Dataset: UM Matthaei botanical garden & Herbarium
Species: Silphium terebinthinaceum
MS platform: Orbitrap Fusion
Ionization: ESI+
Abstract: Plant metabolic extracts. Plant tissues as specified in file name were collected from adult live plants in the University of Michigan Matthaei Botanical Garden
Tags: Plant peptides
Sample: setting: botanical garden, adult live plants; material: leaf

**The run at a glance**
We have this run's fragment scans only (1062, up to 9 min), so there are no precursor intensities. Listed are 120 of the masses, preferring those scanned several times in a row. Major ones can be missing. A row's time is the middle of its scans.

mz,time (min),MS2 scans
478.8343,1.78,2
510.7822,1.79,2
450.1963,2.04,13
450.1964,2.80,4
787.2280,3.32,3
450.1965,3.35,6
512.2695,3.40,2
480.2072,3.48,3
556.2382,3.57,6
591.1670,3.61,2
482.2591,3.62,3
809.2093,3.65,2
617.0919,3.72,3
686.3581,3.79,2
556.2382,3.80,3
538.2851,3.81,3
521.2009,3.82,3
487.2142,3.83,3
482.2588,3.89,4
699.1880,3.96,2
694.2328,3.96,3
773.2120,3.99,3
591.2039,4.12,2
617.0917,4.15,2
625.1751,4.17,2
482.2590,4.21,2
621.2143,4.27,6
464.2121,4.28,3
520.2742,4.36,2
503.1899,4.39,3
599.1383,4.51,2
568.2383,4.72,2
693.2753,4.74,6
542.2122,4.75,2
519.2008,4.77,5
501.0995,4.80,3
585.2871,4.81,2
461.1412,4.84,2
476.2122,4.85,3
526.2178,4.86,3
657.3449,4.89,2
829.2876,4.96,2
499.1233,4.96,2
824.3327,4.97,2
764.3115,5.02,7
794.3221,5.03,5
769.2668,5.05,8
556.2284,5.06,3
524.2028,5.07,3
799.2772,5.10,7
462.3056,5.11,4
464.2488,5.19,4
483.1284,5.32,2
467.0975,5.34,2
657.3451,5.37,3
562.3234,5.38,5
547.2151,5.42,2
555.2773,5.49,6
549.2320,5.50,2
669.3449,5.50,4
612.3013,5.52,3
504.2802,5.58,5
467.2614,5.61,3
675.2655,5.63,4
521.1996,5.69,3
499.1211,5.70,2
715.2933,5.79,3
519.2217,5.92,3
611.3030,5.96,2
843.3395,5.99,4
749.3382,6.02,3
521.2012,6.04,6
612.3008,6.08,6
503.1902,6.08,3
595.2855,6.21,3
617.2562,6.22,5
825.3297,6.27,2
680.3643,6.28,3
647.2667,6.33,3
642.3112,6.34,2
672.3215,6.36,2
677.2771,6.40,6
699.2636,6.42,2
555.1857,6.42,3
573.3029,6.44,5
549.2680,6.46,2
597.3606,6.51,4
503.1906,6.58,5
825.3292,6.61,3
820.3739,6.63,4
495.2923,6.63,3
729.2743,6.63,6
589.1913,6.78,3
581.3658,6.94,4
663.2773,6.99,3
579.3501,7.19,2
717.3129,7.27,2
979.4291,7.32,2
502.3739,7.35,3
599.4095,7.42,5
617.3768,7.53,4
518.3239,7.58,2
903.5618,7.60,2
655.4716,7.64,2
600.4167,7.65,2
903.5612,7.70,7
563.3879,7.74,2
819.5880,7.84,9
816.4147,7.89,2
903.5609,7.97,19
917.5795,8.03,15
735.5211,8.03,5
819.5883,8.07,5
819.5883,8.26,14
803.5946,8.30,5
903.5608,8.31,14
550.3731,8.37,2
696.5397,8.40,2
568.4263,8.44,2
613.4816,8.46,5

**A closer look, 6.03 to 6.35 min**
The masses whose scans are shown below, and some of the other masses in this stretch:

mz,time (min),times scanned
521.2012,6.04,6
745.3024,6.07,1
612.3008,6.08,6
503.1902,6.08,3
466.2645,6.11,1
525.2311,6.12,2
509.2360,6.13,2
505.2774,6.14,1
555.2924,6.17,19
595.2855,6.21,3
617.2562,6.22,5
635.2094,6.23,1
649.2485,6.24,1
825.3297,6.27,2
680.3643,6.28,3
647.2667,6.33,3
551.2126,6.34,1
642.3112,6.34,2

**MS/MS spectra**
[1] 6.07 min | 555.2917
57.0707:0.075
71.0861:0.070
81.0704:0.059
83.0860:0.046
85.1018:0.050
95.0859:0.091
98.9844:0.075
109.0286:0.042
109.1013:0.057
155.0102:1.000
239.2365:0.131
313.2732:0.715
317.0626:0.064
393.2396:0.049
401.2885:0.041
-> Likely the lipid LPI 16:0 (C25H49O12P, [M+H-H2O]+). (p = 0.72).
Peak assignments:
  m/z 401.2885 C22H41O6+
  m/z 393.2396 C19H38O6P+
  m/z 317.0626 C9H18O10P+
  m/z 313.2732 C19H37O3+
  m/z 239.2365 C16H31O+
  m/z 155.0102 C3H8O5P+
  m/z 109.1013 C8H13+
  m/z 109.0286 C6H5O2+
  m/z 98.9844 H4O4P+
  m/z 95.0859 C7H11+
  m/z 85.1018 C6H13+
  m/z 83.0860 C6H11+
  m/z 81.0704 C6H9+
  m/z 71.0861 C5H11+
  m/z 57.0707 C4H9+

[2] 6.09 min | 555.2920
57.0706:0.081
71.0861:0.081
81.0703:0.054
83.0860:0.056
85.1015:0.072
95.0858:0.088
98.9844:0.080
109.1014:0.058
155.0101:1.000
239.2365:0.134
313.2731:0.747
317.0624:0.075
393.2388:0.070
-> Likely the lipid LPI 16:0 (C25H49O12P, [M+H-H2O]+). (p = 0.72).
Peak assignments:
  m/z 393.2388 C19H38O6P+
  m/z 317.0624 C9H18O10P+
  m/z 313.2731 C19H37O3+
  m/z 239.2365 C16H31O+
  m/z 155.0101 C3H8O5P+
  m/z 109.1014 C8H13+
  m/z 98.9844 H4O4P+
  m/z 95.0858 C7H11+
  m/z 85.1015 C6H13+
  m/z 83.0860 C6H11+
  m/z 81.0703 C6H9+
  m/z 71.0861 C5H11+
  m/z 57.0706 C4H9+

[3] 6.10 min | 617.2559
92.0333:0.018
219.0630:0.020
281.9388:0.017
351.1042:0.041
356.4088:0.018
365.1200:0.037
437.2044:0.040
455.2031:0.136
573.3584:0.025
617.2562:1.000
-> Best ion formula, uncertain: C30H42NaO12+. (p = 0.74).
Peak assignments:
  m/z 617.2562 precursor
  m/z 455.2031 C24H32NaO7+
  m/z 365.1200 C16H22NaO8+
  m/z 351.1042 C15H20NaO8+
  m/z 219.0630 C10H12NaO4+

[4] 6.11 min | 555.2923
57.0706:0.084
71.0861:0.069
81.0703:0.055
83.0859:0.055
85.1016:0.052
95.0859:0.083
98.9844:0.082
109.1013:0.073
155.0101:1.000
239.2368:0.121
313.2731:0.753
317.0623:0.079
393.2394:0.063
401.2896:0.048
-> Likely the lipid LPI 16:0 (C25H49O12P, [M+H-H2O]+). (p = 0.72).
Peak assignments:
  m/z 401.2896 C22H41O6+
  m/z 393.2394 C19H38O6P+
  m/z 317.0623 C9H18O10P+
  m/z 313.2731 C19H37O3+
  m/z 239.2368 C16H31O+
  m/z 155.0101 C3H8O5P+
  m/z 109.1013 C8H13+
  m/z 98.9844 H4O4P+
  m/z 95.0859 C7H11+
  m/z 85.1016 C6H13+
  m/z 83.0859 C6H11+
  m/z 81.0703 C6H9+
  m/z 71.0861 C5H11+
  m/z 57.0706 C4H9+

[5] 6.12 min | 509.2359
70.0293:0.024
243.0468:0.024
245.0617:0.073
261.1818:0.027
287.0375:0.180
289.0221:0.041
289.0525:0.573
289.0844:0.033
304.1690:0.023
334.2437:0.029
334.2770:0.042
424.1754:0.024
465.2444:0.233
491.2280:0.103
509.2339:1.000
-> Best ion formula, uncertain: C24H38NaO10+. This scan alone may not settle the call. (p = 0.73).
Peak assignments:
  m/z 509.2339 precursor
  m/z 465.2444 C23H38NaO8+
  m/z 289.0525 C9H14NaO9+
  m/z 287.0375 C9H12NaO9+
  m/z 261.1818 C15H26NaO2+
  m/z 243.0468 C8H12NaO7+

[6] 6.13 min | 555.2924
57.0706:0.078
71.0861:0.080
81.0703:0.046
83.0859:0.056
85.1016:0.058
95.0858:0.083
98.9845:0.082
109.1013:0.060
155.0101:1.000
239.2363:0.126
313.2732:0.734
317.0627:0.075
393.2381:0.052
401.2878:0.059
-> Likely the lipid LPI 16:0 (C25H49O12P, [M+H-H2O]+). (p = 0.72).
Peak assignments:
  m/z 317.0627 C9H18O10P+
  m/z 313.2732 C19H37O3+
  m/z 239.2363 C16H31O+
  m/z 155.0101 C3H8O5P+
  m/z 109.1013 C8H13+
  m/z 98.9845 H4O4P+
  m/z 95.0858 C7H11+
  m/z 85.1016 C6H13+
  m/z 83.0859 C6H11+
  m/z 81.0703 C6H9+
  m/z 71.0861 C5H11+
  m/z 57.0706 C4H9+

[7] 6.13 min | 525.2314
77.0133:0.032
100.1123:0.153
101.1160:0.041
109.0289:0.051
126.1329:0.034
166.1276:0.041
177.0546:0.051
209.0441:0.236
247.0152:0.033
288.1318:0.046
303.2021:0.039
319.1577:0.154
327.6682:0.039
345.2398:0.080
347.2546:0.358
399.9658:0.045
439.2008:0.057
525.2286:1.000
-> Best ion formula, uncertain: C24H38NaO11+. This scan alone may not settle the call. (p = 0.53).
Peak assignments:
  m/z 525.2286 precursor
  m/z 347.2546 C20H36NaO3+
  m/z 345.2398 C20H34NaO3+
  m/z 209.0441 C10H9O5+
  m/z 177.0546 C10H9O3+
  m/z 109.0289 C6H5O2+

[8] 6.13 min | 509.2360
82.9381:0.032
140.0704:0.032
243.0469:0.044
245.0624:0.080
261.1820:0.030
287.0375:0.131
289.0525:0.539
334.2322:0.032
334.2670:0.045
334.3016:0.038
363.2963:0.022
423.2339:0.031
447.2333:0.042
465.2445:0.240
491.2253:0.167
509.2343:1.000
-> C24H38NaO10+; most likely C24H38O10 as [M+Na]+. No structure assigned. (p = 0.95).
Peak assignments:
  m/z 509.2343 precursor
  m/z 491.2253 C24H36NaO9+
  m/z 465.2445 C23H38NaO8+
  m/z 423.2339 C21H36NaO7+
  m/z 289.0525 C9H14NaO9+
  m/z 287.0375 C9H12NaO9+
  m/z 261.1820 C15H26NaO2+
  m/z 245.0624 C8H14NaO7+
  m/z 243.0469 C8H12NaO7+

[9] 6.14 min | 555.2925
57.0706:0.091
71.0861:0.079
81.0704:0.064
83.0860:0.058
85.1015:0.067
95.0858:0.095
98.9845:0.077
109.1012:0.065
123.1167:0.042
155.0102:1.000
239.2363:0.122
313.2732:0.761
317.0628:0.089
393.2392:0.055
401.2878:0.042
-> Likely the lipid LPI 16:0 (C25H49O12P, [M+H-H2O]+). (p = 0.72).
Peak assignments:
  m/z 393.2392 C19H38O6P+
  m/z 317.0628 C9H18O10P+
  m/z 313.2732 C19H37O3+
  m/z 239.2363 C16H31O+
  m/z 155.0102 C3H8O5P+
  m/z 123.1167 C9H15+
  m/z 109.1012 C8H13+
  m/z 98.9845 H4O4P+
  m/z 95.0858 C7H11+
  m/z 85.1015 C6H13+
  m/z 83.0860 C6H11+
  m/z 81.0704 C6H9+
  m/z 71.0861 C5H11+
  m/z 57.0706 C4H9+

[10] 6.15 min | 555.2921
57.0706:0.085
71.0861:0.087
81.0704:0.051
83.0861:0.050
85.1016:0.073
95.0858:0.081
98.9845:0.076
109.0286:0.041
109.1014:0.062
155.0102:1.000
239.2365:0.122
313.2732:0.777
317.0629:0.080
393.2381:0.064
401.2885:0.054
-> Likely the lipid LPI 16:0 (C25H49O12P, [M+H-H2O]+). (p = 0.72).
Peak assignments:
  m/z 401.2885 C22H41O6+
  m/z 317.0629 C9H18O10P+
  m/z 313.2732 C19H37O3+
  m/z 239.2365 C16H31O+
  m/z 155.0102 C3H8O5P+
  m/z 109.1014 C8H13+
  m/z 109.0286 C6H5O2+
  m/z 98.9845 H4O4P+
  m/z 95.0858 C7H11+
  m/z 85.1016 C6H13+
  m/z 83.0861 C6H11+
  m/z 81.0704 C6H9+
  m/z 71.0861 C5H11+
  m/z 57.0706 C4H9+

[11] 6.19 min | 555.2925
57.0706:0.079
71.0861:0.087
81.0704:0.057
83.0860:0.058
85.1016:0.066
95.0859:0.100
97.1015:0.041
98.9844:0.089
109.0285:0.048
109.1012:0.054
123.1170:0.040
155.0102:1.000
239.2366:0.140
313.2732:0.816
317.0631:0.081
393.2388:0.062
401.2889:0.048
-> Likely the lipid LPI 16:0 (C25H49O12P, [M+H-H2O]+). (p = 0.72).
Peak assignments:
  m/z 401.2889 C22H41O6+
  m/z 393.2388 C19H38O6P+
  m/z 317.0631 C9H18O10P+
  m/z 313.2732 C19H37O3+
  m/z 239.2366 C16H31O+
  m/z 155.0102 C3H8O5P+
  m/z 123.1170 C9H15+
  m/z 109.1012 C8H13+
  m/z 109.0285 C6H5O2+
  m/z 98.9844 H4O4P+
  m/z 97.1015 C7H13+
  m/z 95.0859 C7H11+
  m/z 85.1016 C6H13+
  m/z 83.0860 C6H11+
  m/z 81.0704 C6H9+
  m/z 71.0861 C5H11+
  m/z 57.0706 C4H9+

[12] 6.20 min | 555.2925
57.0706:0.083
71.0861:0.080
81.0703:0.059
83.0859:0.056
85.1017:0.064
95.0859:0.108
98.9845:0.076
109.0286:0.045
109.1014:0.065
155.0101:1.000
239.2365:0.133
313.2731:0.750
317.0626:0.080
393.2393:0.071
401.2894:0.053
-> Likely the lipid LPI 16:0 (C25H49O12P, [M+H-H2O]+). (p = 0.72).
Peak assignments:
  m/z 401.2894 C22H41O6+
  m/z 393.2393 C19H38O6P+
  m/z 317.0626 C9H18O10P+
  m/z 313.2731 C19H37O3+
  m/z 239.2365 C16H31O+
  m/z 155.0101 C3H8O5P+
  m/z 109.1014 C8H13+
  m/z 109.0286 C6H5O2+
  m/z 98.9845 H4O4P+
  m/z 95.0859 C7H11+
  m/z 85.1017 C6H13+
  m/z 83.0859 C6H11+
  m/z 81.0703 C6H9+
  m/z 71.0861 C5H11+
  m/z 57.0706 C4H9+

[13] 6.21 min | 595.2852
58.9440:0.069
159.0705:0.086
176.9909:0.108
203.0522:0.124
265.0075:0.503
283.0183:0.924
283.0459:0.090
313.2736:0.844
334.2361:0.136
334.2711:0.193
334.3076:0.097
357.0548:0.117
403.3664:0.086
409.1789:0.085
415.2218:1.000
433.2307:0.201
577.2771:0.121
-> Likely the lipid LPI 16:0 (C25H49O12P, [M+Na]+). (p = 0.82).
Peak assignments:
  m/z 415.2218 C19H37NaO6P+
  m/z 357.0548 C9H19NaO11P+
  m/z 313.2736 C19H37O3+
  m/z 283.0183 C6H13NaO9P+
  m/z 265.0075 C6H11NaO8P+
  m/z 203.0522 C6H12NaO6+

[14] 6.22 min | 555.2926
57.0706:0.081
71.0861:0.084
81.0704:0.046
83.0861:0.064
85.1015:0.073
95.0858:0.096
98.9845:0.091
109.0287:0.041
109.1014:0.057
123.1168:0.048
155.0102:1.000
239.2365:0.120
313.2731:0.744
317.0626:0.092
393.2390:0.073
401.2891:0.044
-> Likely the lipid LPI 16:0 (C25H49O12P, [M+H-H2O]+). (p = 0.72).
Peak assignments:
  m/z 401.2891 C22H41O6+
  m/z 393.2390 C19H38O6P+
  m/z 317.0626 C9H18O10P+
  m/z 313.2731 C19H37O3+
  m/z 239.2365 C16H31O+
  m/z 155.0102 C3H8O5P+
  m/z 123.1168 C9H15+
  m/z 109.1014 C8H13+
  m/z 109.0287 C6H5O2+
  m/z 98.9845 H4O4P+
  m/z 95.0858 C7H11+
  m/z 85.1015 C6H13+
  m/z 83.0861 C6H11+
  m/z 81.0704 C6H9+
  m/z 71.0861 C5H11+
  m/z 57.0706 C4H9+

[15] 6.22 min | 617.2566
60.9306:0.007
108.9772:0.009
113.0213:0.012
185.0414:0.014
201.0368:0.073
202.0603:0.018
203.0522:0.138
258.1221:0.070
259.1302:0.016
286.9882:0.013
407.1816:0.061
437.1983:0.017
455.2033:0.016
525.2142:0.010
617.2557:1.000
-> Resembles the [M+Na]+ spectrum of a known compound (COc1ccc(C(OC2OC(CO)C(O)C(O)C2O)C(CO)Oc2ccc(C=CCO)cc2OC)cc1O, m/z 561.1942); the precursor differs by +C4H8. That gives C30H42O12 ([M+Na]+). The formula is firmer than the structure.
Peak assignments:
  m/z 617.2557 precursor
  m/z 437.1983 C17H34NaO11+
  m/z 407.1816 C23H28NaO5+
  m/z 258.1221 C14H19NaO3+•
  m/z 203.0522 C6H12NaO6+
  m/z 202.0603 C10H11NaO3+•
  m/z 201.0368 C6H10NaO6+
  m/z 185.0414 C6H10NaO5+
  m/z 113.0213 C3H6NaO3+

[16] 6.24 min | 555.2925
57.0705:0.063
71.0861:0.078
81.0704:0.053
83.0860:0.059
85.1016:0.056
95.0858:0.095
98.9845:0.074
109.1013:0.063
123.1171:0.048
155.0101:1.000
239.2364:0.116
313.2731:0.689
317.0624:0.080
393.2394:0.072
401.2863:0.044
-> Likely the lipid LPI 16:0 (C25H49O12P, [M+H-H2O]+). (p = 0.72).
Peak assignments:
  m/z 393.2394 C19H38O6P+
  m/z 317.0624 C9H18O10P+
  m/z 313.2731 C19H37O3+
  m/z 239.2364 C16H31O+
  m/z 155.0101 C3H8O5P+
  m/z 123.1171 C9H15+
  m/z 109.1013 C8H13+
  m/z 98.9845 H4O4P+
  m/z 95.0858 C7H11+
  m/z 85.1016 C6H13+
  m/z 83.0860 C6H11+
  m/z 81.0704 C6H9+
  m/z 71.0861 C5H11+
  m/z 57.0705 C4H9+

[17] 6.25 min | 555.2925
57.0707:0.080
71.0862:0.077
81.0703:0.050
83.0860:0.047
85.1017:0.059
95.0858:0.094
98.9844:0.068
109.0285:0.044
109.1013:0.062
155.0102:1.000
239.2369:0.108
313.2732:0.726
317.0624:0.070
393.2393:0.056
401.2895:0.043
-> Likely the lipid LPI 16:0 (C25H49O12P, [M+H-H2O]+). (p = 0.72).
Peak assignments:
  m/z 401.2895 C22H41O6+
  m/z 393.2393 C19H38O6P+
  m/z 317.0624 C9H18O10P+
  m/z 313.2732 C19H37O3+
  m/z 239.2369 C16H31O+
  m/z 155.0102 C3H8O5P+
  m/z 109.1013 C8H13+
  m/z 109.0285 C6H5O2+
  m/z 98.9844 H4O4P+
  m/z 95.0858 C7H11+
  m/z 85.1017 C6H13+
  m/z 83.0860 C6H11+
  m/z 81.0703 C6H9+
  m/z 71.0862 C5H11+
  m/z 57.0707 C4H9+

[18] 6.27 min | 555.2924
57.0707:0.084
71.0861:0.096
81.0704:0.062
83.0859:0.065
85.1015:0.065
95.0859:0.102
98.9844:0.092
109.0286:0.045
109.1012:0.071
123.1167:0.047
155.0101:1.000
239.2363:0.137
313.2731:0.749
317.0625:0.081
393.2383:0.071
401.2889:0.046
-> Likely the lipid LPI 16:0 (C25H49O12P, [M+H-H2O]+). (p = 0.72).
Peak assignments:
  m/z 401.2889 C22H41O6+
  m/z 317.0625 C9H18O10P+
  m/z 313.2731 C19H37O3+
  m/z 239.2363 C16H31O+
  m/z 155.0101 C3H8O5P+
  m/z 123.1167 C9H15+
  m/z 109.1012 C8H13+
  m/z 109.0286 C6H5O2+
  m/z 98.9844 H4O4P+
  m/z 95.0859 C7H11+
  m/z 85.1015 C6H13+
  m/z 83.0859 C6H11+
  m/z 81.0704 C6H9+
  m/z 71.0861 C5H11+
  m/z 57.0707 C4H9+

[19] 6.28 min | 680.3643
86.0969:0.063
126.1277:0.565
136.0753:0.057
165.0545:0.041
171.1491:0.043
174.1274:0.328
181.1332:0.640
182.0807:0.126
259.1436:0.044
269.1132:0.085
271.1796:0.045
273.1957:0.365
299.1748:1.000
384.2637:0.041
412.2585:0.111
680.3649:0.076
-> Best ion formula, uncertain: C35H54NO12+. This scan alone may not settle the call.

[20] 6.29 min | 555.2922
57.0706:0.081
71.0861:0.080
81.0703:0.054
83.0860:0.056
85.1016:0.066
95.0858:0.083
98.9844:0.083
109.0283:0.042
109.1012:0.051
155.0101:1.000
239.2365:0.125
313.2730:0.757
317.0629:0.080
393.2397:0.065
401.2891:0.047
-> Likely the lipid LPI 16:0 (C25H49O12P, [M+H-H2O]+). (p = 0.72).
Peak assignments:
  m/z 401.2891 C22H41O6+
  m/z 393.2397 C19H38O6P+
  m/z 317.0629 C9H18O10P+
  m/z 313.2730 C19H37O3+
  m/z 239.2365 C16H31O+
  m/z 155.0101 C3H8O5P+
  m/z 109.1012 C8H13+
  m/z 109.0283 C6H5O2+
  m/z 98.9844 H4O4P+
  m/z 95.0858 C7H11+
  m/z 85.1016 C6H13+
  m/z 83.0860 C6H11+
  m/z 81.0703 C6H9+
  m/z 71.0861 C5H11+
  m/z 57.0706 C4H9+

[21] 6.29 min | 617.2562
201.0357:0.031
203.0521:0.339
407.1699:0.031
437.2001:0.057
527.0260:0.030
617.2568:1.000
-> Best ion formula, uncertain: C30H42NaO12+. (p = 0.79).
Peak assignments:
  m/z 617.2568 precursor
  m/z 437.2001 C17H34NaO11+
  m/z 407.1699 C21H27O8+
  m/z 203.0521 C6H12NaO6+

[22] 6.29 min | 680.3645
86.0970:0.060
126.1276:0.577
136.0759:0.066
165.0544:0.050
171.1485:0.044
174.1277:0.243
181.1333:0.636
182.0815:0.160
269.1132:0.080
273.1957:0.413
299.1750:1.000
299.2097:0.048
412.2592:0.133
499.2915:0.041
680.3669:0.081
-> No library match. Formula: undetermined. Small ions: 174.1277 C12H16N+, 136.0759 C8H10NO+, 126.1276 C8H16N+.

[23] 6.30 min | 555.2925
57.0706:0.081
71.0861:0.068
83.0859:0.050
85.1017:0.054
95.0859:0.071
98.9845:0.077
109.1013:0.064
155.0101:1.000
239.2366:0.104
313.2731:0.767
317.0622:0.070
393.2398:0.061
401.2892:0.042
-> Likely the lipid LPI 16:0 (C25H49O12P, [M+H-H2O]+). (p = 0.72).
Peak assignments:
  m/z 401.2892 C22H41O6+
  m/z 393.2398 C19H38O6P+
  m/z 317.0622 C9H18O10P+
  m/z 313.2731 C19H37O3+
  m/z 239.2366 C16H31O+
  m/z 155.0101 C3H8O5P+
  m/z 109.1013 C8H13+
  m/z 98.9845 H4O4P+
  m/z 95.0859 C7H11+
  m/z 85.1017 C6H13+
  m/z 83.0859 C6H11+
  m/z 71.0861 C5H11+
  m/z 57.0706 C4H9+

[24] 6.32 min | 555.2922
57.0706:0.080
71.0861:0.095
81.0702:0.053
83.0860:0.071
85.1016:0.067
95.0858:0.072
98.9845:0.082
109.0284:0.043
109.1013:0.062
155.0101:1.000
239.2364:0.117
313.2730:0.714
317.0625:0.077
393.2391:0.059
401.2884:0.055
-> Likely the lipid LPI 16:0 (C25H49O12P, [M+H-H2O]+). (p = 0.72).
Peak assignments:
  m/z 401.2884 C22H41O6+
  m/z 393.2391 C19H38O6P+
  m/z 317.0625 C9H18O10P+
  m/z 313.2730 C19H37O3+
  m/z 239.2364 C16H31O+
  m/z 155.0101 C3H8O5P+
  m/z 109.1013 C8H13+
  m/z 109.0284 C6H5O2+
  m/z 98.9845 H4O4P+
  m/z 95.0858 C7H11+
  m/z 85.1016 C6H13+
  m/z 83.0860 C6H11+
  m/z 81.0702 C6H9+
  m/z 71.0861 C5H11+
  m/z 57.0706 C4H9+

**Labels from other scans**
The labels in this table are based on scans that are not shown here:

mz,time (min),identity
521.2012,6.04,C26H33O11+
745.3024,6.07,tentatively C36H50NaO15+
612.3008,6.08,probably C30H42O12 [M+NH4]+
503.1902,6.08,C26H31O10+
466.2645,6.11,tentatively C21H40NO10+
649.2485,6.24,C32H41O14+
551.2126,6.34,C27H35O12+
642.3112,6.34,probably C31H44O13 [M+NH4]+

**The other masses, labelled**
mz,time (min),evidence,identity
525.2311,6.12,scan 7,tentatively C24H38NaO11+
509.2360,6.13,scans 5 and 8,probably C24H38O10 [M+Na]+
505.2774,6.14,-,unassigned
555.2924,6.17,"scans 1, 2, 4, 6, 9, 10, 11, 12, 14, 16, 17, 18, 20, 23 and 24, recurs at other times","likely LPI 16:0, C25H49O12P [M+H-H2O]+ (perhaps background, or a peak's tail)"
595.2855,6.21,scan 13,"likely LPI 16:0, C25H49O12P [M+Na]+"
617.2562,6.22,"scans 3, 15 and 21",probably C30H42O12 [M+Na]+
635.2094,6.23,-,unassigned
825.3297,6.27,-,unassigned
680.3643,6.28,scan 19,tentatively C35H54NO12+
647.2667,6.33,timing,probably [M+Na]+ of the molecule that gives 642.3112 (C31H44O13)

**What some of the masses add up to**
- At 6.34 min, 2 masses probably come from one molecule, C31H44O13: 642.3112 [M+NH4]+ and 647.2667 [M+Na]+.